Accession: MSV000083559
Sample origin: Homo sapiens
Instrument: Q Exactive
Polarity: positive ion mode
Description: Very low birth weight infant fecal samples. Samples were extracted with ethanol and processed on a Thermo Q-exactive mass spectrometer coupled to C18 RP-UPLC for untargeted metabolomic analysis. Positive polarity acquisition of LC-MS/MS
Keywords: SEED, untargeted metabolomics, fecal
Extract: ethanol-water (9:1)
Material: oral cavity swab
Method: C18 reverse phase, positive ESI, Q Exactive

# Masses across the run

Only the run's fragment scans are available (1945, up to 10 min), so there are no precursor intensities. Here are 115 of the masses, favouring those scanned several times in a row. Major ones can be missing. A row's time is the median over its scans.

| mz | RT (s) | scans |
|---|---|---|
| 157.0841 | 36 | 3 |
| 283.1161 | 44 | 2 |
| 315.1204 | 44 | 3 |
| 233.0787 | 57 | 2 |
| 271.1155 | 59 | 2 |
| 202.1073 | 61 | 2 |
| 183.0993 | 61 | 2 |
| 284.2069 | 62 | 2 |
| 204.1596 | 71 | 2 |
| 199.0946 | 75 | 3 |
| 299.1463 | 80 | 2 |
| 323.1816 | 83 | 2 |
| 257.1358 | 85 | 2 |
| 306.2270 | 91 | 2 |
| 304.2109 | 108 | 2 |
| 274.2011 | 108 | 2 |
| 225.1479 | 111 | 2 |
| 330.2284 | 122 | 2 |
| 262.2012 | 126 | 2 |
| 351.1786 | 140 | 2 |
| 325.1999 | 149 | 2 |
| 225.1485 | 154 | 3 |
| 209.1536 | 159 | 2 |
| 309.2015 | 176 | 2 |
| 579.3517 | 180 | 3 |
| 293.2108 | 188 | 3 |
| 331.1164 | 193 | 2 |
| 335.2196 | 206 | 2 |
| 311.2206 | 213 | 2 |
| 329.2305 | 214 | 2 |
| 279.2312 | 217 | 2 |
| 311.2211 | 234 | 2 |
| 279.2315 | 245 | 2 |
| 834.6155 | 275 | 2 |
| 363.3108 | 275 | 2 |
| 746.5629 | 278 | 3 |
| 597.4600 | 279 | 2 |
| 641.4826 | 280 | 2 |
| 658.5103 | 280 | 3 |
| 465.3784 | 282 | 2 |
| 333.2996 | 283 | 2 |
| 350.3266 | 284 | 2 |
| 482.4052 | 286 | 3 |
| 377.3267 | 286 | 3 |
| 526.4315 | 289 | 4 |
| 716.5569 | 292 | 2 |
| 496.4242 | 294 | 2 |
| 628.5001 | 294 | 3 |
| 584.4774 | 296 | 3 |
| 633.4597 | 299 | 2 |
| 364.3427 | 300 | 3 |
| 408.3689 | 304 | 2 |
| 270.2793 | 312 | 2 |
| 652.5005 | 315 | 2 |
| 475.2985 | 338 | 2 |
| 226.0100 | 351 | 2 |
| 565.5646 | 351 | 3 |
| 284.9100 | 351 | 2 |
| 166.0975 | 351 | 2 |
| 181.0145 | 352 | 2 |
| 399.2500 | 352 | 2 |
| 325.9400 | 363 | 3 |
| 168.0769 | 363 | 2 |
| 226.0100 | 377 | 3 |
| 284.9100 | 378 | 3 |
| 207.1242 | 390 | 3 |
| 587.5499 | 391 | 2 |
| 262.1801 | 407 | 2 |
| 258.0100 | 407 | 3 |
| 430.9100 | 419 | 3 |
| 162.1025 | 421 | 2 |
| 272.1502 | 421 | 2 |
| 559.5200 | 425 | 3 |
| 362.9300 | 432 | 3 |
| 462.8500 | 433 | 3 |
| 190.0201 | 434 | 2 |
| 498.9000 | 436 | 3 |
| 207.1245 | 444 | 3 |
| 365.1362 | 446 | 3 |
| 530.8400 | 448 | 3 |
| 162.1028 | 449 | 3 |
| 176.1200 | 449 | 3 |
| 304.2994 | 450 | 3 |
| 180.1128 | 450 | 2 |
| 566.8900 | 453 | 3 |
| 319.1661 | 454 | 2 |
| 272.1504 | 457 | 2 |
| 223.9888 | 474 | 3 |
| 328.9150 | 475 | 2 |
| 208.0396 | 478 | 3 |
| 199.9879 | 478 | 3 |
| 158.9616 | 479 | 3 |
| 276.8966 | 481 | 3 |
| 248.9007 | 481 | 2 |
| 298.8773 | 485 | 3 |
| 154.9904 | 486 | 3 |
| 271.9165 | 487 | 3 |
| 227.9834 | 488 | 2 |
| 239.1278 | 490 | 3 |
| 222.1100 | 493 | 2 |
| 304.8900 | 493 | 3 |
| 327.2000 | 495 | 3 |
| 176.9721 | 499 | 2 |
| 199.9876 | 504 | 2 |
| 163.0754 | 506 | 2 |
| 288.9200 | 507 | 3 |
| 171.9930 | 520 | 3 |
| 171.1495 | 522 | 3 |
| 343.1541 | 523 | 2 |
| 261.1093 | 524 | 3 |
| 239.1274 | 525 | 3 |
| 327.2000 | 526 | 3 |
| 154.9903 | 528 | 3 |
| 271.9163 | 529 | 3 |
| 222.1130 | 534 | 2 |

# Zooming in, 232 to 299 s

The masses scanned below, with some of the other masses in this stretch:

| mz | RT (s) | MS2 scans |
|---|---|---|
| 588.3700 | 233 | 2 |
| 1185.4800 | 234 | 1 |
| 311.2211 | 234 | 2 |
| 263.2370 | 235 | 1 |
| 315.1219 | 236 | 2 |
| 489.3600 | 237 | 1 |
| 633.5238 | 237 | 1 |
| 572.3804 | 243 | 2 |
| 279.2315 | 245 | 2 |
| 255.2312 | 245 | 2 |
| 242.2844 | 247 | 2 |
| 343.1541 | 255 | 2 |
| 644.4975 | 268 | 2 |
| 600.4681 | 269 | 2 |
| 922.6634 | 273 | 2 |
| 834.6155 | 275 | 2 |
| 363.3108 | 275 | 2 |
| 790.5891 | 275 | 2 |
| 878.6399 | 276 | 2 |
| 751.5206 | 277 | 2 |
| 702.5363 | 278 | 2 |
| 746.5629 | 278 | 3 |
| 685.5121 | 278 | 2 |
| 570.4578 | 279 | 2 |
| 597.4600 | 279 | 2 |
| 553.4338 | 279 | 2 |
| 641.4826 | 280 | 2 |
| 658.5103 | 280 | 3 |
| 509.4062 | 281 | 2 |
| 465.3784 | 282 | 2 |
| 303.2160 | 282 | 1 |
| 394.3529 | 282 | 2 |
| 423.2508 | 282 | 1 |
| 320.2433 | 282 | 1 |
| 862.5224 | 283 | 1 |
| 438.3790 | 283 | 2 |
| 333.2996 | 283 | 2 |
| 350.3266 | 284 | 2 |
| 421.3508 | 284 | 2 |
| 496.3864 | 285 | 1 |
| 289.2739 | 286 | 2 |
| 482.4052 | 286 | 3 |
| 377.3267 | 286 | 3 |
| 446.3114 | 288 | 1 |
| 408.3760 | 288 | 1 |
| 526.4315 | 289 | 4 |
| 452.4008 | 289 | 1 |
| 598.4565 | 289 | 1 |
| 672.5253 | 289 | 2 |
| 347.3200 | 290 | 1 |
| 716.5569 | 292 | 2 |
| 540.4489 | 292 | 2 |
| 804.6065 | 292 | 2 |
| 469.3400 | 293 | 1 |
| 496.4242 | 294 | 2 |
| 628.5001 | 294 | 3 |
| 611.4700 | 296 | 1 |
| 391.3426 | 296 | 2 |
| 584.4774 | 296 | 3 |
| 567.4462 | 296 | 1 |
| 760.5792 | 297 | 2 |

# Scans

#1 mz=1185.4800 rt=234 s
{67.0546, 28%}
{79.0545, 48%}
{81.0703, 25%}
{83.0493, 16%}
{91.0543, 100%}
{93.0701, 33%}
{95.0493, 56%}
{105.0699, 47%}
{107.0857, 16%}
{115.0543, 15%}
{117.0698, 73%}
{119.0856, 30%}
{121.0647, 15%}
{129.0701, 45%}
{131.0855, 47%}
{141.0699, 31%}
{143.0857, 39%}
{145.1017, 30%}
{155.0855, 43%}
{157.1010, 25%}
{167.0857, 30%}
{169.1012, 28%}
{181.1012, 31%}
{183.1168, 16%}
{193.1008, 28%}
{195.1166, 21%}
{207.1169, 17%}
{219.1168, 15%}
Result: Small ions: 169.1012 C13H13+, 157.1010 C12H13+, 155.0855 C12H11+, 145.1017 C11H13+, 143.0857 C11H11+, 141.0699 C11H9+, 131.0855 C10H11+, 129.0701 C10H9+, 119.0856 C9H11+, 117.0698 C9H9+, 115.0543 C9H7+, 107.0857 C8H11+, 105.0699 C8H9+, 93.0701 C7H9+, 91.0543 C7H7+, 81.0703 C6H9+, 79.0545 C6H7+, 67.0546 C5H7+. Commonly read as 91.0543 (benzyl or tropylium), though other structures fit.

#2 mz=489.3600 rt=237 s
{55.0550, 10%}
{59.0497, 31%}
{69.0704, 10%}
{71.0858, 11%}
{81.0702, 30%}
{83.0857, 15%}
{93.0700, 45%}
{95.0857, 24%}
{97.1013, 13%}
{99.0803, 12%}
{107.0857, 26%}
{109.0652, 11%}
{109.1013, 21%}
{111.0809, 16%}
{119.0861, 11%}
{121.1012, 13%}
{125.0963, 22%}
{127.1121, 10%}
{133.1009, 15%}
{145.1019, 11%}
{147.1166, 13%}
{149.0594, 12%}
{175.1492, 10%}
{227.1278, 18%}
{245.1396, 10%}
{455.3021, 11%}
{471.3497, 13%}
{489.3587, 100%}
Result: Ion formula C30H49O5+; adduct and structure open. This scan alone may not settle the call. Confidence 0.91.
Peak formulas, by exact mass:
  489.3587 = C30H49O5+ precursor
  471.3497 = C30H47O4+ loss of H2O
  245.1396 = C12H21O5+
  227.1278 = C12H19O4+
  175.1492 = C13H19+
  149.0594 = C9H9O2+
  147.1166 = C11H15+
  145.1019 = C11H13+
  133.1009 = C10H13+
  127.1121 = C8H15O+
  125.0963 = C8H13O+
  121.1012 = C9H13+
  119.0861 = C9H11+
  111.0809 = C7H11O+
  109.1013 = C8H13+
  109.0652 = C7H9O+
  107.0857 = C8H11+
  99.0803 = C6H11O+
  97.1013 = C7H13+
  95.0857 = C7H11+
  93.0700 = C7H9+
  83.0857 = C6H11+
  81.0702 = C6H9+
  71.0858 = C5H11+
  69.0704 = C5H9+
  59.0497 = C3H7O+
  55.0550 = C4H7+

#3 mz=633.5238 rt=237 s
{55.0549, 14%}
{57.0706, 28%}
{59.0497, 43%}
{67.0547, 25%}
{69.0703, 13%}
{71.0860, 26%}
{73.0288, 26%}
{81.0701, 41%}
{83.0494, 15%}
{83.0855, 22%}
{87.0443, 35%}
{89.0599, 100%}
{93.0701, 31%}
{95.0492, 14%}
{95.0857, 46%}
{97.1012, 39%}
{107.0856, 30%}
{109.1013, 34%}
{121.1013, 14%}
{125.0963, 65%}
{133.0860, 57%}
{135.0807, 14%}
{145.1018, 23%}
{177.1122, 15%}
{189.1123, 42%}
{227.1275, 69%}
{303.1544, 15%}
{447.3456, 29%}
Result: Small ions: 145.1018 C11H13+, 121.1013 C9H13+, 109.1013 C8H13+, 107.0856 C8H11+, 97.1012 C7H13+, 95.0857 C7H11+, 93.0701 C7H9+, 89.0599 C4H9O2+, 87.0443 C4H7O2+, 83.0855 C6H11+, 81.0701 C6H9+, 73.0288 C3H5O2+, 71.0860 C5H11+, 69.0703 C5H9+, 67.0547 C5H7+, 59.0497 C3H7O+, 57.0706 C4H9+, 55.0549 C4H7+. Commonly read as 89.0599 (polyethylene glycol unit), though other structures fit.

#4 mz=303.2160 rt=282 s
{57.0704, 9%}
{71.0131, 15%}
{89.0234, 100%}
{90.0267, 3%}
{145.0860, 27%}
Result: [M+H]+ of C16H30O5; best candidate, uncertain: dibutyl 2-butoxybutanedioate, CCCCOC(=O)CC(OCCCC)C(=O)OCCCC. Confidence 0.60.
Peak formulas, by exact mass:
  145.0860 = C7H13O3+ loss of C9H18O2
  89.0234 = C3H5O3+
  71.0131 = C3H3O2+
  57.0704 = C4H9+
Ranked candidates for C16H30O5 [M+H]+:
  dibutyl 2-butoxybutanedioate, CCCCOC(=O)CC(OCCCC)C(=O)OCCCC: 0.60
  bis(2-methylpropyl) 2-(2-methylpropoxy)butanedioate, CC(C)COC(=O)CC(OCC(C)C)C(=O)OCC(C)C: 0.09
  none of these: 0.31

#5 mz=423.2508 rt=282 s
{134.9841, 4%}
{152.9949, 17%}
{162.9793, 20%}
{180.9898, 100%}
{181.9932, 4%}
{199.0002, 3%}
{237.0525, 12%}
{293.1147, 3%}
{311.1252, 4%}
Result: [M+H]+ of C20H39O7P; best candidate, uncertain: dibutyl 2-dibutoxyphosphorylbutanedioate, CCCCOC(=O)CC(C(=O)OCCCC)P(=O)(OCCCC)OCCCC. Confidence 0.63. Likely class: Organic phosphonic acids and derivatives.
Peak formulas, by exact mass:
  237.0525 = C8H14O6P+ loss of C12H26O
  180.9898 = C4H6O6P+
  162.9793 = C4H4O5P+
  152.9949 = C3H6O5P+
Ranked candidates for C20H39O7P [M+H]+:
  dibutyl 2-dibutoxyphosphorylbutanedioate, CCCCOC(=O)CC(C(=O)OCCCC)P(=O)(OCCCC)OCCCC: 0.63
  none of these: 0.37

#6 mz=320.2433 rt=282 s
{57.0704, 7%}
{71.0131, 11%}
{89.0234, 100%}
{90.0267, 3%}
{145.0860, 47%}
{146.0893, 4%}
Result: Elutes with scan 4, and together they fit one molecule, C16H30O5, as [M+H]+ there and [M+NH4]+ here. [M+NH4]+ of C16H30O5; best candidate, uncertain: dibutyl 2-butoxybutanedioate, CCCCOC(=O)CC(OCCCC)C(=O)OCCCC. Confidence 0.55.
Peak formulas, by exact mass:
  145.0860 = C7H13O3+ loss of C9H21NO2
  89.0234 = C3H5O3+
  71.0131 = C3H3O2+
  57.0704 = C4H9+
Ranked candidates for C16H30O5 [M+NH4]+:
  dibutyl 2-butoxybutanedioate, CCCCOC(=O)CC(OCCCC)C(=O)OCCCC: 0.55
  bis(2-methylpropyl) 2-(2-methylpropoxy)butanedioate, CC(C)COC(=O)CC(OCC(C)C)C(=O)OCC(C)C: 0.15
  bis(2-methylpropyl) 2-butoxybutanedioate, CCCCOC(CC(=O)OCC(C)C)C(=O)OCC(C)C: 0.04
  none of these: 0.26

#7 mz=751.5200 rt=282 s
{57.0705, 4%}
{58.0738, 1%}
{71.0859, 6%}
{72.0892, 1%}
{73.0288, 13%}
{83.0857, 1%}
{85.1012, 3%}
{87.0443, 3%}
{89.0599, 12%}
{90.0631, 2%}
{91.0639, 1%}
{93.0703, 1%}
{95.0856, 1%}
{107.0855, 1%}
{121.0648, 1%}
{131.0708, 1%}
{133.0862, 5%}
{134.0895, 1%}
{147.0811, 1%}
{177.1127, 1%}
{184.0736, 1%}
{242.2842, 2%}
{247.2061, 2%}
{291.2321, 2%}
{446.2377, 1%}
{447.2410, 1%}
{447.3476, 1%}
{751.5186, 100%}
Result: C37H76NaO13+; most likely C37H76O13 as [M+Na]+. No structure assigned. This ion alone may not settle the call. Confidence 0.74.
Peak formulas, by exact mass:
  751.5186 = C37H76NaO13+ precursor
  447.2410 = C18H39O12+
  291.2321 = C19H31O2+
  247.2061 = C17H27O+
  177.1127 = C8H17O4+
  147.0811 = C10H11O+
  133.0862 = C6H13O3+
  131.0708 = C6H11O3+
  121.0648 = C8H9O+
  107.0855 = C8H11+
  95.0856 = C7H11+
  93.0703 = C7H9+
  89.0599 = C4H9O2+
  87.0443 = C4H7O2+
  85.1012 = C6H13+
  83.0857 = C6H11+
  73.0288 = C3H5O2+
  71.0859 = C5H11+
  57.0705 = C4H9+

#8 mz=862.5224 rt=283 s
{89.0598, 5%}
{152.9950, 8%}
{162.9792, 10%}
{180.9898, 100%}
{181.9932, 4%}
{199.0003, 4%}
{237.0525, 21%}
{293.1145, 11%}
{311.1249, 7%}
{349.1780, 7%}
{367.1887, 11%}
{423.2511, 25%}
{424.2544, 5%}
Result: Appears at about the same time as scan 5, and together they fit one molecule, C20H39O7P, as [M+H]+ there and [2M+NH4]+ here. [2M+NH4]+ of C20H39O7P; best candidate, uncertain: dibutyl 2-dibutoxyphosphorylbutanedioate, CCCCOC(=O)CC(C(=O)OCCCC)P(=O)(OCCCC)OCCCC. This ion alone may not settle the call. Confidence 0.57.
Peak formulas, by exact mass:
  311.1249 = C12H24O7P+
  293.1145 = C12H22O6P+
  237.0525 = C8H14O6P+
  199.0003 = C4H8O7P+
  180.9898 = C4H6O6P+
  162.9792 = C4H4O5P+
  152.9950 = C3H6O5P+
  89.0598 = C4H9O2+

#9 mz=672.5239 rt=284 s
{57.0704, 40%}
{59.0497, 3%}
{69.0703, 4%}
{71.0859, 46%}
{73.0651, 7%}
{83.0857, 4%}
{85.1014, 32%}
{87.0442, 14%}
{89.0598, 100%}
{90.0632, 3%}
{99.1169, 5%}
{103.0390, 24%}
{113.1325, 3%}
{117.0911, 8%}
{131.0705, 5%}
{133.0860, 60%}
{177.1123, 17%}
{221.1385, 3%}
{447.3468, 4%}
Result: [M+NH4]+ of C34H70O11; a weak lead is CCCCCCCCCCCCCCOCCOCCOCCOCCOCCOCCOCCOCCOCCOCCO or something close to it. Confidence 0.58. Likely class: Organooxygen compounds.
Peak formulas, by exact mass:
  177.1123 = C8H17O4+
  133.0860 = C6H13O3+
  131.0705 = C6H11O3+
  117.0911 = C6H13O2+
  103.0390 = C4H7O3+
  99.1169 = C7H15+
  89.0598 = C4H9O2+
  87.0442 = C4H7O2+
  85.1014 = C6H13+
  83.0857 = C6H11+
  73.0651 = C4H9O+
  71.0859 = C5H11+
  69.0703 = C5H9+
  57.0704 = C4H9+

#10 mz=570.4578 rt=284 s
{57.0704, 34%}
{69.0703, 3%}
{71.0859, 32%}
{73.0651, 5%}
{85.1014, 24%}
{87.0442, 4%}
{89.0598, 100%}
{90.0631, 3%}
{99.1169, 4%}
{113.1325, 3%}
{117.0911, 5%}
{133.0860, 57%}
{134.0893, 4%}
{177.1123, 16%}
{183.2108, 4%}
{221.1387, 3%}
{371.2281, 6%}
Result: [M+NH4]+ of C29H60O9; a weak lead is CCCCCCCCCCCCCOCCOCCOCCOCCOCCOCCOCCOCCO or something close to it. Confidence 0.54. Likely class: Organooxygen compounds.
Peak formulas, by exact mass:
  371.2281 = C16H35O9+ loss of C13H29N
  177.1123 = C8H17O4+
  133.0860 = C6H13O3+
  117.0911 = C6H13O2+
  99.1169 = C7H15+
  89.0598 = C4H9O2+
  87.0442 = C4H7O2+
  85.1014 = C6H13+
  73.0651 = C4H9O+
  71.0859 = C5H11+
  57.0704 = C4H9+

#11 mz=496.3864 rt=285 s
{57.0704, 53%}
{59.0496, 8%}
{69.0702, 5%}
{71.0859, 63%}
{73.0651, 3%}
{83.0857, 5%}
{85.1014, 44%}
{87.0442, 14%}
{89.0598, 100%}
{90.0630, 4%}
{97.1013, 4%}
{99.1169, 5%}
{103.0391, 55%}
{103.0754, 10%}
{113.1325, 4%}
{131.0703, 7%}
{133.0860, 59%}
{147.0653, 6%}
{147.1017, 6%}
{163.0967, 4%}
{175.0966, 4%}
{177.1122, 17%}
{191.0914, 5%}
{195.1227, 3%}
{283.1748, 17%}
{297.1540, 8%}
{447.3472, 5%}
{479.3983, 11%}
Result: [M+NH4]+ of C25H50O8; a weak lead is CCCCCCCCCCCCCOCCOCCOCCOCCOCCOCC(=O)O or something close to it. This scan alone may not settle the call. Confidence 0.50.
Peak formulas, by exact mass:
  297.1540 = C12H25O8+ loss of C13H29N
  283.1748 = C12H27O7+
  191.0914 = C8H15O5+
  177.1122 = C8H17O4+
  147.1017 = C7H15O3+
  147.0653 = C6H11O4+
  133.0860 = C6H13O3+
  131.0703 = C6H11O3+
  103.0754 = C5H11O2+
  103.0391 = C4H7O3+
  99.1169 = C7H15+
  89.0598 = C4H9O2+
  87.0442 = C4H7O2+
  85.1014 = C6H13+
  83.0857 = C6H11+
  71.0859 = C5H11+
  69.0702 = C5H9+
  59.0496 = C3H7O+
  57.0704 = C4H9+

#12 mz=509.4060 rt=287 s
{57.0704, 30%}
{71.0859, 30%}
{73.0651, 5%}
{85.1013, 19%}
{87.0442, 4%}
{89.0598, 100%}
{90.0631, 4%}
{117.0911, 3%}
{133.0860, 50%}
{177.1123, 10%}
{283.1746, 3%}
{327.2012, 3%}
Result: Ion formula probably C27H57O8+. This ion alone may not settle the call. Confidence 0.80.
Peak formulas, by exact mass:
  87.0442 = C4H7O2+
  85.1013 = C6H13+
  73.0651 = C4H9O+
  71.0859 = C5H11+
  57.0704 = C4H9+

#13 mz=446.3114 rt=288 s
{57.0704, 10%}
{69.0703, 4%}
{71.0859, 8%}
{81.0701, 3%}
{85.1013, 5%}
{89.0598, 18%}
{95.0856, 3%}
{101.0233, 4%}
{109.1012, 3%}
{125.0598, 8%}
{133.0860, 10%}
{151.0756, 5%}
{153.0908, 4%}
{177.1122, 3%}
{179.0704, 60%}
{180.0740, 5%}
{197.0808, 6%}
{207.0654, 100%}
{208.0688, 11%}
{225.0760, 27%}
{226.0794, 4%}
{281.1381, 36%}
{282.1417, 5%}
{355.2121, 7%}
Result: C23H44NO7+; most likely C23H40O7 as [M+NH4]+. No structure assigned. Confidence 0.77.
Peak formulas, by exact mass:
  225.0760 = C11H13O5+
  207.0654 = C11H11O4+
  197.0808 = C10H13O4+
  179.0704 = C10H11O3+
  151.0756 = C9H11O2+
  133.0860 = C6H13O3+
  125.0598 = C7H9O2+
  101.0233 = C4H5O3+
  89.0598 = C4H9O2+
  85.1013 = C6H13+
  71.0859 = C5H11+
  57.0704 = C4H9+

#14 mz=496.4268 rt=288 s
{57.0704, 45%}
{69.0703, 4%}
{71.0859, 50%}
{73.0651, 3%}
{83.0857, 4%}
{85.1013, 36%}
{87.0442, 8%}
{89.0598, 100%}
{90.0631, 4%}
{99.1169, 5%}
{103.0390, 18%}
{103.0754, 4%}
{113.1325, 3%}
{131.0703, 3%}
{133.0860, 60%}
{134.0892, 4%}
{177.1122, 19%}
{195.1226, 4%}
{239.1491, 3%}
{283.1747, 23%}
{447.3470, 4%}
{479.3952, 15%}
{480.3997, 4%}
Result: Small ions: 103.0390 C4H7O3+, 89.0598 C4H9O2+, 87.0442 C4H7O2+, 85.1013 C6H13+, 71.0859 C5H11+, 57.0704 C4H9+. Commonly read as 89.0598 (polyethylene glycol unit), though other structures fit.

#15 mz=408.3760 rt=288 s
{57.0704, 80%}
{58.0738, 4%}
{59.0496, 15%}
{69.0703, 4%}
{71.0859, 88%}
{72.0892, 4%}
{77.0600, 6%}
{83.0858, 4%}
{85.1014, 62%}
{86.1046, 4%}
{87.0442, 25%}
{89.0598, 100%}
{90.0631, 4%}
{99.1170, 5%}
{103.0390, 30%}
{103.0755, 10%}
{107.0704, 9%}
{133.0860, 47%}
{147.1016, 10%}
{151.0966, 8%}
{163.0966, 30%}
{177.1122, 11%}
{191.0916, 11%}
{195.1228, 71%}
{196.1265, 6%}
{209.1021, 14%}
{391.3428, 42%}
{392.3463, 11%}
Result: Small ions: 107.0704 C4H11O3+, 103.0390 C4H7O3+, 99.1170 C7H15+, 89.0598 C4H9O2+, 87.0442 C4H7O2+, 85.1014 C6H13+, 77.0600 C3H9O2+, 71.0859 C5H11+, 59.0496 C3H7O+, 57.0704 C4H9+. Commonly read as 89.0598 (polyethylene glycol unit), though other structures fit.

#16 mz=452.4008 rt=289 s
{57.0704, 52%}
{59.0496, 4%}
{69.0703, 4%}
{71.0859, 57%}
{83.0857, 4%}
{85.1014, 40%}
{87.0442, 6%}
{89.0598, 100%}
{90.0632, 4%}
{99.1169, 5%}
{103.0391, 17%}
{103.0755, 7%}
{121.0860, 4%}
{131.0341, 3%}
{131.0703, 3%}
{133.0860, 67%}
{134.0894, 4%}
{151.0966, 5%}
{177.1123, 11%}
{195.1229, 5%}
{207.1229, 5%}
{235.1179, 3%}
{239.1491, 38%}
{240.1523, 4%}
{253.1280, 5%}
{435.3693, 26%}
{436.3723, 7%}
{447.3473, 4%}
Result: Small ions: 103.0391 C4H7O3+, 89.0598 C4H9O2+, 87.0442 C4H7O2+, 85.1014 C6H13+, 71.0859 C5H11+, 57.0704 C4H9+. Commonly read as 89.0598 (polyethylene glycol unit), though other structures fit.

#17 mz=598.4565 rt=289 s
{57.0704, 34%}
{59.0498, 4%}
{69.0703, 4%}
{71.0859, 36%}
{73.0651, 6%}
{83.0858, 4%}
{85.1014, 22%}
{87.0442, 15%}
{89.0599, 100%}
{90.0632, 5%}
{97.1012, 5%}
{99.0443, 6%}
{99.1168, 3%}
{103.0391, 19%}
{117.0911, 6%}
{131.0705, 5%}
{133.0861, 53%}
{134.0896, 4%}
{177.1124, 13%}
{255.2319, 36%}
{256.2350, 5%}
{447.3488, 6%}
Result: [M+NH4]+ of C30H60O10; a weak lead is CCCCCCCCCCCCCC(=O)OCCOCCOCCOCCOCCOCCOCCOCCO or something close to it. This scan alone may not settle the call. Confidence 0.57.
Peak formulas, by exact mass:
  255.2319 = C16H31O2+
  177.1124 = C8H17O4+
  133.0861 = C6H13O3+
  131.0705 = C6H11O3+
  117.0911 = C6H13O2+
  103.0391 = C4H7O3+
  99.0443 = C5H7O2+
  97.1012 = C7H13+
  89.0599 = C4H9O2+
  87.0442 = C4H7O2+
  85.1014 = C6H13+
  73.0651 = C4H9O+
  71.0859 = C5H11+
  59.0498 = C3H7O+
  57.0704 = C4H9+

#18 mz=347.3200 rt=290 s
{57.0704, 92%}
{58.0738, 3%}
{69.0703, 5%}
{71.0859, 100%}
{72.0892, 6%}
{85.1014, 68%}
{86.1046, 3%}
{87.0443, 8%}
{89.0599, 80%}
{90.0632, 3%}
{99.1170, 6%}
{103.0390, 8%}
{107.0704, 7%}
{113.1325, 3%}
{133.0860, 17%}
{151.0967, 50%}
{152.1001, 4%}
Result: Small ions: 107.0704 C4H11O3+, 103.0390 C4H7O3+, 99.1170 C7H15+, 89.0599 C4H9O2+, 87.0443 C4H7O2+, 85.1014 C6H13+, 71.0859 C5H11+, 57.0704 C4H9+. Commonly read as 89.0599 (polyethylene glycol unit), though other structures fit.

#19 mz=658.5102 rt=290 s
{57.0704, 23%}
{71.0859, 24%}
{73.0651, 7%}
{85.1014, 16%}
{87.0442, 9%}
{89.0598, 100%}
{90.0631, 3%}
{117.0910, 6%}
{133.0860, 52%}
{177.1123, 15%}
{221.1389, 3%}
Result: [M+NH4]+ of C33H68O11; a weak lead is C13-Alcohol-10-ethoxylate, CCCCCCCCCCCCCOCCOCCOCCOCCOCCOCCOCCOCCOCCOCCO or something close to it. Confidence 0.53.
Peak formulas, by exact mass:
  177.1123 = C8H17O4+
  133.0860 = C6H13O3+
  117.0910 = C6H13O2+
  89.0598 = C4H9O2+
  87.0442 = C4H7O2+
  85.1014 = C6H13+
  73.0651 = C4H9O+
  71.0859 = C5H11+
  57.0704 = C4H9+
Ranked candidates for C33H68O11 [M+NH4]+:
  C13-Alcohol-10-ethoxylate, CCCCCCCCCCCCCOCCOCCOCCOCCOCCOCCOCCOCCOCCOCCO: 0.38
  CC(C)CCCCCCCCCCOCCOCCOCCOCCOCCOCCOCCOCCOCCOCCO: 0.04
  none of these: 0.58

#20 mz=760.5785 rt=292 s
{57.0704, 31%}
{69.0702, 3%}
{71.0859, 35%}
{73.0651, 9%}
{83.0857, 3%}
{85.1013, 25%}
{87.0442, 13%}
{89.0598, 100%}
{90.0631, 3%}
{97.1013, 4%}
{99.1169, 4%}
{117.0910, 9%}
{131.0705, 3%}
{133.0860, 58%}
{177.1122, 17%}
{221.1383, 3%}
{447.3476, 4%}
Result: [M+NH4]+ of C38H78O13; a weak lead is CCCCCCCCCCCCCCOCCOCCOCCOCCOCCOCCOCCOCCOCCOCCOCCOCCO or something close to it. Confidence 0.53. Likely class: Organooxygen compounds.
Peak formulas, by exact mass:
  177.1122 = C8H17O4+
  133.0860 = C6H13O3+
  117.0910 = C6H13O2+
  89.0598 = C4H9O2+
  87.0442 = C4H7O2+
  85.1013 = C6H13+
  73.0651 = C4H9O+
  71.0859 = C5H11+
  57.0704 = C4H9+

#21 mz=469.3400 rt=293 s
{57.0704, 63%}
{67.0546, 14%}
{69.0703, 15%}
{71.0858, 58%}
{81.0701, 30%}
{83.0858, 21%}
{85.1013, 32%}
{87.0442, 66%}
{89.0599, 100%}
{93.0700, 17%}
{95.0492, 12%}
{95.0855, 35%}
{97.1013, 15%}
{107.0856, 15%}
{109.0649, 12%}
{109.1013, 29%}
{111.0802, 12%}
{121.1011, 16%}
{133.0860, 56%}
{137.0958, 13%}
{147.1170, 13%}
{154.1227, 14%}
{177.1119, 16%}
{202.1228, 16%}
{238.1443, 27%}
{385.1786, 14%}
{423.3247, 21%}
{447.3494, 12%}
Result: Small ions: 147.1170 C11H15+, 121.1011 C9H13+, 109.1013 C8H13+, 107.0856 C8H11+, 97.1013 C7H13+, 95.0855 C7H11+, 93.0700 C7H9+, 89.0599 C4H9O2+, 87.0442 C4H7O2+, 85.1013 C6H13+, 83.0858 C6H11+, 81.0701 C6H9+, 71.0858 C5H11+, 69.0703 C5H9+, 67.0546 C5H7+, 57.0704 C4H9+. Commonly read as 89.0599 (polyethylene glycol unit), though other structures fit.

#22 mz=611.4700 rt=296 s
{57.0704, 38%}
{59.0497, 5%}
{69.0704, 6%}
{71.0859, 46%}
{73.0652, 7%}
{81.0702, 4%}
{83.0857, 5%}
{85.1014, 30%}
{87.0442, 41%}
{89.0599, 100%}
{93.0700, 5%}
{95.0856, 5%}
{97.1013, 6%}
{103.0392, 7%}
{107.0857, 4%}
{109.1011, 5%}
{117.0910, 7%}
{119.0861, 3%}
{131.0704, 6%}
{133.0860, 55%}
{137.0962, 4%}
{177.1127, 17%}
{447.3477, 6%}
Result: [M+H]+ of C32H66O10; a weak lead is CCCCCCCCCCCCCCOCCOCCOCCOCCOCCOCCOCCOCCOCCO or something close to it. Confidence 0.54.
Peak formulas, by exact mass:
  177.1127 = C8H17O4+
  133.0860 = C6H13O3+
  131.0704 = C6H11O3+
  117.0910 = C6H13O2+
  109.1011 = C8H13+
  103.0392 = C4H7O3+
  97.1013 = C7H13+
  95.0856 = C7H11+
  93.0700 = C7H9+
  89.0599 = C4H9O2+
  87.0442 = C4H7O2+
  85.1014 = C6H13+
  83.0857 = C6H11+
  81.0702 = C6H9+
  73.0652 = C4H9O+
  71.0859 = C5H11+
  69.0704 = C5H9+
  59.0497 = C3H7O+
  57.0704 = C4H9+

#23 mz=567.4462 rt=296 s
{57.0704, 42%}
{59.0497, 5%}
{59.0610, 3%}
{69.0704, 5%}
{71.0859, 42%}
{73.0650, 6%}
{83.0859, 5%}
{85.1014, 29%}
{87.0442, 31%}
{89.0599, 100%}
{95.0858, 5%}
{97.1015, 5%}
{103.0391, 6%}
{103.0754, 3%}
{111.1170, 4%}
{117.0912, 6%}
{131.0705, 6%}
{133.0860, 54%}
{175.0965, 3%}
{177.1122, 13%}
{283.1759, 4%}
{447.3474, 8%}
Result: [M+H]+ of C30H62O9; a weak lead is CCCCCCCCCCCCCCOCCOCCOCCOCCOCCOCCOCCOCCO or something close to it. Confidence 0.50.
Peak formulas, by exact mass:
  177.1122 = C8H17O4+
  133.0860 = C6H13O3+
  131.0705 = C6H11O3+
  117.0912 = C6H13O2+
  111.1170 = C8H15+
  103.0391 = C4H7O3+
  97.1015 = C7H13+
  95.0858 = C7H11+
  89.0599 = C4H9O2+
  87.0442 = C4H7O2+
  85.1014 = C6H13+
  83.0859 = C6H11+
  73.0650 = C4H9O+
  71.0859 = C5H11+
  69.0704 = C5H9+
  59.0497 = C3H7O+
  57.0704 = C4H9+

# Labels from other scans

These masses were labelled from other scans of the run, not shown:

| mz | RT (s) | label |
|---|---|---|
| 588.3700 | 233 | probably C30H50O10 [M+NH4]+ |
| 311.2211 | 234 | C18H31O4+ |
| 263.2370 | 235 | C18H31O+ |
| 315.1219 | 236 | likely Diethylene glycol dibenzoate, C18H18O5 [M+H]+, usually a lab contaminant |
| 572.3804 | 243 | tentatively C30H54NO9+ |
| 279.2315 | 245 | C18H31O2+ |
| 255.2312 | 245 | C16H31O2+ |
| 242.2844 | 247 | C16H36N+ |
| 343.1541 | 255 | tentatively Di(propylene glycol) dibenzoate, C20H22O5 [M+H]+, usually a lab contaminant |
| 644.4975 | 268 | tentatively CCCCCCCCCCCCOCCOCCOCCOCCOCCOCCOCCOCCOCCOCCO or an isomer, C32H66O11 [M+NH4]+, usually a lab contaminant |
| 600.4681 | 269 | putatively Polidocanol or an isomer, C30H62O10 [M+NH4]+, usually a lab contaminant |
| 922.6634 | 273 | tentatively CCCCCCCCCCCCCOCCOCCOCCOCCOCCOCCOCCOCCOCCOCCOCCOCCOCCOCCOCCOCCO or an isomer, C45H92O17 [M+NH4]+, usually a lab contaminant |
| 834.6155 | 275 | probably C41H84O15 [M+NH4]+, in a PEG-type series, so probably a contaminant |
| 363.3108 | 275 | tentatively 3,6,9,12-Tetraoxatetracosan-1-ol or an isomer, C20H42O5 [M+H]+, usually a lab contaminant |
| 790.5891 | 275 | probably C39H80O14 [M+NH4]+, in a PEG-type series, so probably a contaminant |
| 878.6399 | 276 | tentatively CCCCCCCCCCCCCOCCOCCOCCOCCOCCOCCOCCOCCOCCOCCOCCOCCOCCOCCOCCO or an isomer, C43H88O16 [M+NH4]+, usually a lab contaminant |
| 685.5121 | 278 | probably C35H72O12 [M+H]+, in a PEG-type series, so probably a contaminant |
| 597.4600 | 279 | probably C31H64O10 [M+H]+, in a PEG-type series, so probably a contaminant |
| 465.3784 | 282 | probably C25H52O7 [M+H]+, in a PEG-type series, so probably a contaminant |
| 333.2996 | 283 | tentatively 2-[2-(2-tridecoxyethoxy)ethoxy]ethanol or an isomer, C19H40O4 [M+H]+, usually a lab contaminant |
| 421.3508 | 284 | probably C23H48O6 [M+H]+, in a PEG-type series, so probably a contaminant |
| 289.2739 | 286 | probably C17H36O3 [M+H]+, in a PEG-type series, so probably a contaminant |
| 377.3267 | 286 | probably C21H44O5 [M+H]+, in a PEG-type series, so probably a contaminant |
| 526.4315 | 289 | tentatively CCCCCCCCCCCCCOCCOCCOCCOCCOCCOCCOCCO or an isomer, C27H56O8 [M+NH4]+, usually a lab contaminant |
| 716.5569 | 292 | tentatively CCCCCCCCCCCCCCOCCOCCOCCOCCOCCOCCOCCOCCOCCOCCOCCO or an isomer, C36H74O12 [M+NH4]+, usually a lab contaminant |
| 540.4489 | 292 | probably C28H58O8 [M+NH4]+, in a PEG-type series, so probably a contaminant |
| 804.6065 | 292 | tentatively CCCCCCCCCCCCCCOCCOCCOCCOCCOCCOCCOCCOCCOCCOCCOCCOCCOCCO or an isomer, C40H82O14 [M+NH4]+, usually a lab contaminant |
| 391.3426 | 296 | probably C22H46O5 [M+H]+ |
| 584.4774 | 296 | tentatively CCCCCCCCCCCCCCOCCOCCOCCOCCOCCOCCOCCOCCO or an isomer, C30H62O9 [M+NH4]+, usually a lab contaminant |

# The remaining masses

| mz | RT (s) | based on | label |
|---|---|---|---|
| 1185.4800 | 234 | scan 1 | no label |
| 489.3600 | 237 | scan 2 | probably C30H49O5+ |
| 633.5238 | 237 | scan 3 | no label |
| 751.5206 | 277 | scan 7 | probably C37H76O13 [M+Na]+ |
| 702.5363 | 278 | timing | probably [M+NH4]+ of the molecule that gives 685.5121 (C35H72O12), in a PEG-type series, so probably a contaminant |
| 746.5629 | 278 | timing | probably [M+NH4]+ of the molecule that gives 751.5206 (C37H76O13) |
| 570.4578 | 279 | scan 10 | tentatively CCCCCCCCCCCCCOCCOCCOCCOCCOCCOCCOCCOCCO or an isomer, C29H60O9 [M+NH4]+, usually a lab contaminant |
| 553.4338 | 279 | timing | probably [M+H]+ of the molecule that gives 570.4578 (tentatively CCCCCCCCCCCCCOCCOCCOCCOCCOCCOCCOCCOCCO or an isomer), usually a lab contaminant |
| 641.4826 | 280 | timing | probably [M+H]+ of the molecule that gives 658.5103 (tentatively C13-Alcohol-10-ethoxylate or an isomer), usually a lab contaminant |
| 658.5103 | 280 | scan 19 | tentatively C13-Alcohol-10-ethoxylate or an isomer, C33H68O11 [M+NH4]+, usually a lab contaminant |
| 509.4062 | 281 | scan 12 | tentatively C27H57O8+, in a PEG-type series, so probably a contaminant |
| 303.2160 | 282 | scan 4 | tentatively dibutyl 2-butoxybutanedioate, C16H30O5 [M+H]+, usually a lab contaminant |
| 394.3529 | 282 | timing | probably [M+NH4]+ of the molecule that gives 377.3267 (C21H44O5), in a PEG-type series, so probably a contaminant |
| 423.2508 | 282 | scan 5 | tentatively dibutyl 2-dibutoxyphosphorylbutanedioate, C20H39O7P [M+H]+, usually a lab contaminant |
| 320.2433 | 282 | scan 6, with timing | probably [M+NH4]+ of the molecule that gives 303.2160 (tentatively dibutyl 2-butoxybutanedioate), usually a lab contaminant |
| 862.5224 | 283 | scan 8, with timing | probably [2M+NH4]+ of the molecule that gives 423.2508 (tentatively dibutyl 2-dibutoxyphosphorylbutanedioate), usually a lab contaminant |
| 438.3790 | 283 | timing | probably [M+NH4]+ of the molecule that gives 421.3508 (C23H48O6), in a PEG-type series, so probably a contaminant |
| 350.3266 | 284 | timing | probably [M+NH4]+ of the molecule that gives 333.2996 (tentatively 2-[2-(2-tridecoxyethoxy)ethoxy]ethanol or an isomer), usually a lab contaminant |
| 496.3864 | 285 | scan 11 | tentatively CCCCCCCCCCCCCOCCOCCOCCOCCOCCOCC(=O)O or an isomer, C25H50O8 [M+NH4]+, usually a lab contaminant |
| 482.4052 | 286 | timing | probably [M+NH4]+ of the molecule that gives 465.3784 (C25H52O7), in a PEG-type series, so probably a contaminant |
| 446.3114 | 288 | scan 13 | probably C23H40O7 [M+NH4]+ |
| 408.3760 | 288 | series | probably a PEG-type polymer or detergent, one of a series with steps of C2H4O |
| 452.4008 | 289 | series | probably a PEG-type polymer or detergent, one of a series with steps of C2H4O |
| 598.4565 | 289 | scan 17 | tentatively CCCCCCCCCCCCCC(=O)OCCOCCOCCOCCOCCOCCOCCOCCO or an isomer, C30H60O10 [M+NH4]+, usually a lab contaminant |
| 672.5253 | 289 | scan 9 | tentatively CCCCCCCCCCCCCCOCCOCCOCCOCCOCCOCCOCCOCCOCCOCCO or an isomer, C34H70O11 [M+NH4]+, usually a lab contaminant |
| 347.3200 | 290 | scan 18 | no label |
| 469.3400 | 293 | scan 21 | no label |
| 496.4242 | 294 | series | probably a PEG-type polymer or detergent, one of a series with steps of C2H4O |
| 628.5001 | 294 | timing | probably [M+NH4]+ of the molecule that gives 611.4700 (tentatively CCCCCCCCCCCCCCOCCOCCOCCOCCOCCOCCOCCOCCOCCO or an isomer), usually a lab contaminant |
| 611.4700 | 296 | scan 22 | tentatively CCCCCCCCCCCCCCOCCOCCOCCOCCOCCOCCOCCOCCOCCO or an isomer, C32H66O10 [M+H]+, usually a lab contaminant |
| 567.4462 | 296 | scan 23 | tentatively CCCCCCCCCCCCCCOCCOCCOCCOCCOCCOCCOCCOCCO or an isomer, C30H62O9 [M+H]+, usually a lab contaminant |
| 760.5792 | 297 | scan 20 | tentatively CCCCCCCCCCCCCCOCCOCCOCCOCCOCCOCCOCCOCCOCCOCCOCCOCCO or an isomer, C38H78O13 [M+NH4]+, usually a lab contaminant |

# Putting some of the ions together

- At 277 s, 2 masses probably come from one molecule, C37H76O13: 751.5206 [M+Na]+ and 746.5629 [M+NH4]+.
- At 278 s, 2 masses probably come from one molecule, C35H72O12, in a PEG-type series, so probably a contaminant: 685.5121 [M+H]+ and 702.5363 [M+NH4]+.
- At 279 s, 2 masses probably come from one molecule, tentatively CCCCCCCCCCCCCOCCOCCOCCOCCOCCOCCOCCOCCO or an isomer (C29H60O9), usually a lab contaminant: 570.4578 [M+NH4]+ and 553.4338 [M+H]+.
- At 280 s, 2 masses probably come from one molecule, tentatively C13-Alcohol-10-ethoxylate or an isomer (C33H68O11), usually a lab contaminant: 658.5103 [M+NH4]+ and 641.4826 [M+H]+.
- At 282 s, 2 masses probably come from one molecule, C25H52O7, in a PEG-type series, so probably a contaminant: 465.3784 [M+H]+ and 482.4052 [M+NH4]+.
- At 282 s, 2 masses probably come from one molecule, tentatively dibutyl 2-butoxybutanedioate (C16H30O5), usually a lab contaminant: 303.2160 [M+H]+ and 320.2433 [M+NH4]+.
- At 282 s, 2 masses probably come from one molecule, tentatively dibutyl 2-dibutoxyphosphorylbutanedioate (C20H39O7P), usually a lab contaminant: 423.2508 [M+H]+ and 862.5224 [2M+NH4]+.
- At 283 s, 2 masses probably come from one molecule, tentatively 2-[2-(2-tridecoxyethoxy)ethoxy]ethanol or an isomer (C19H40O4), usually a lab contaminant: 333.2996 [M+H]+ and 350.3266 [M+NH4]+.
- At 284 s, 2 masses probably come from one molecule, C23H48O6, in a PEG-type series, so probably a contaminant: 421.3508 [M+H]+ and 438.3790 [M+NH4]+.
- At 286 s, 2 masses probably come from one molecule, C21H44O5, in a PEG-type series, so probably a contaminant: 377.3267 [M+H]+ and 394.3529 [M+NH4]+.
- At 296 s, 2 masses probably come from one molecule, tentatively CCCCCCCCCCCCCCOCCOCCOCCOCCOCCOCCOCCOCCOCCO or an isomer (C32H66O10), usually a lab contaminant: 611.4700 [M+H]+ and 628.5001 [M+NH4]+.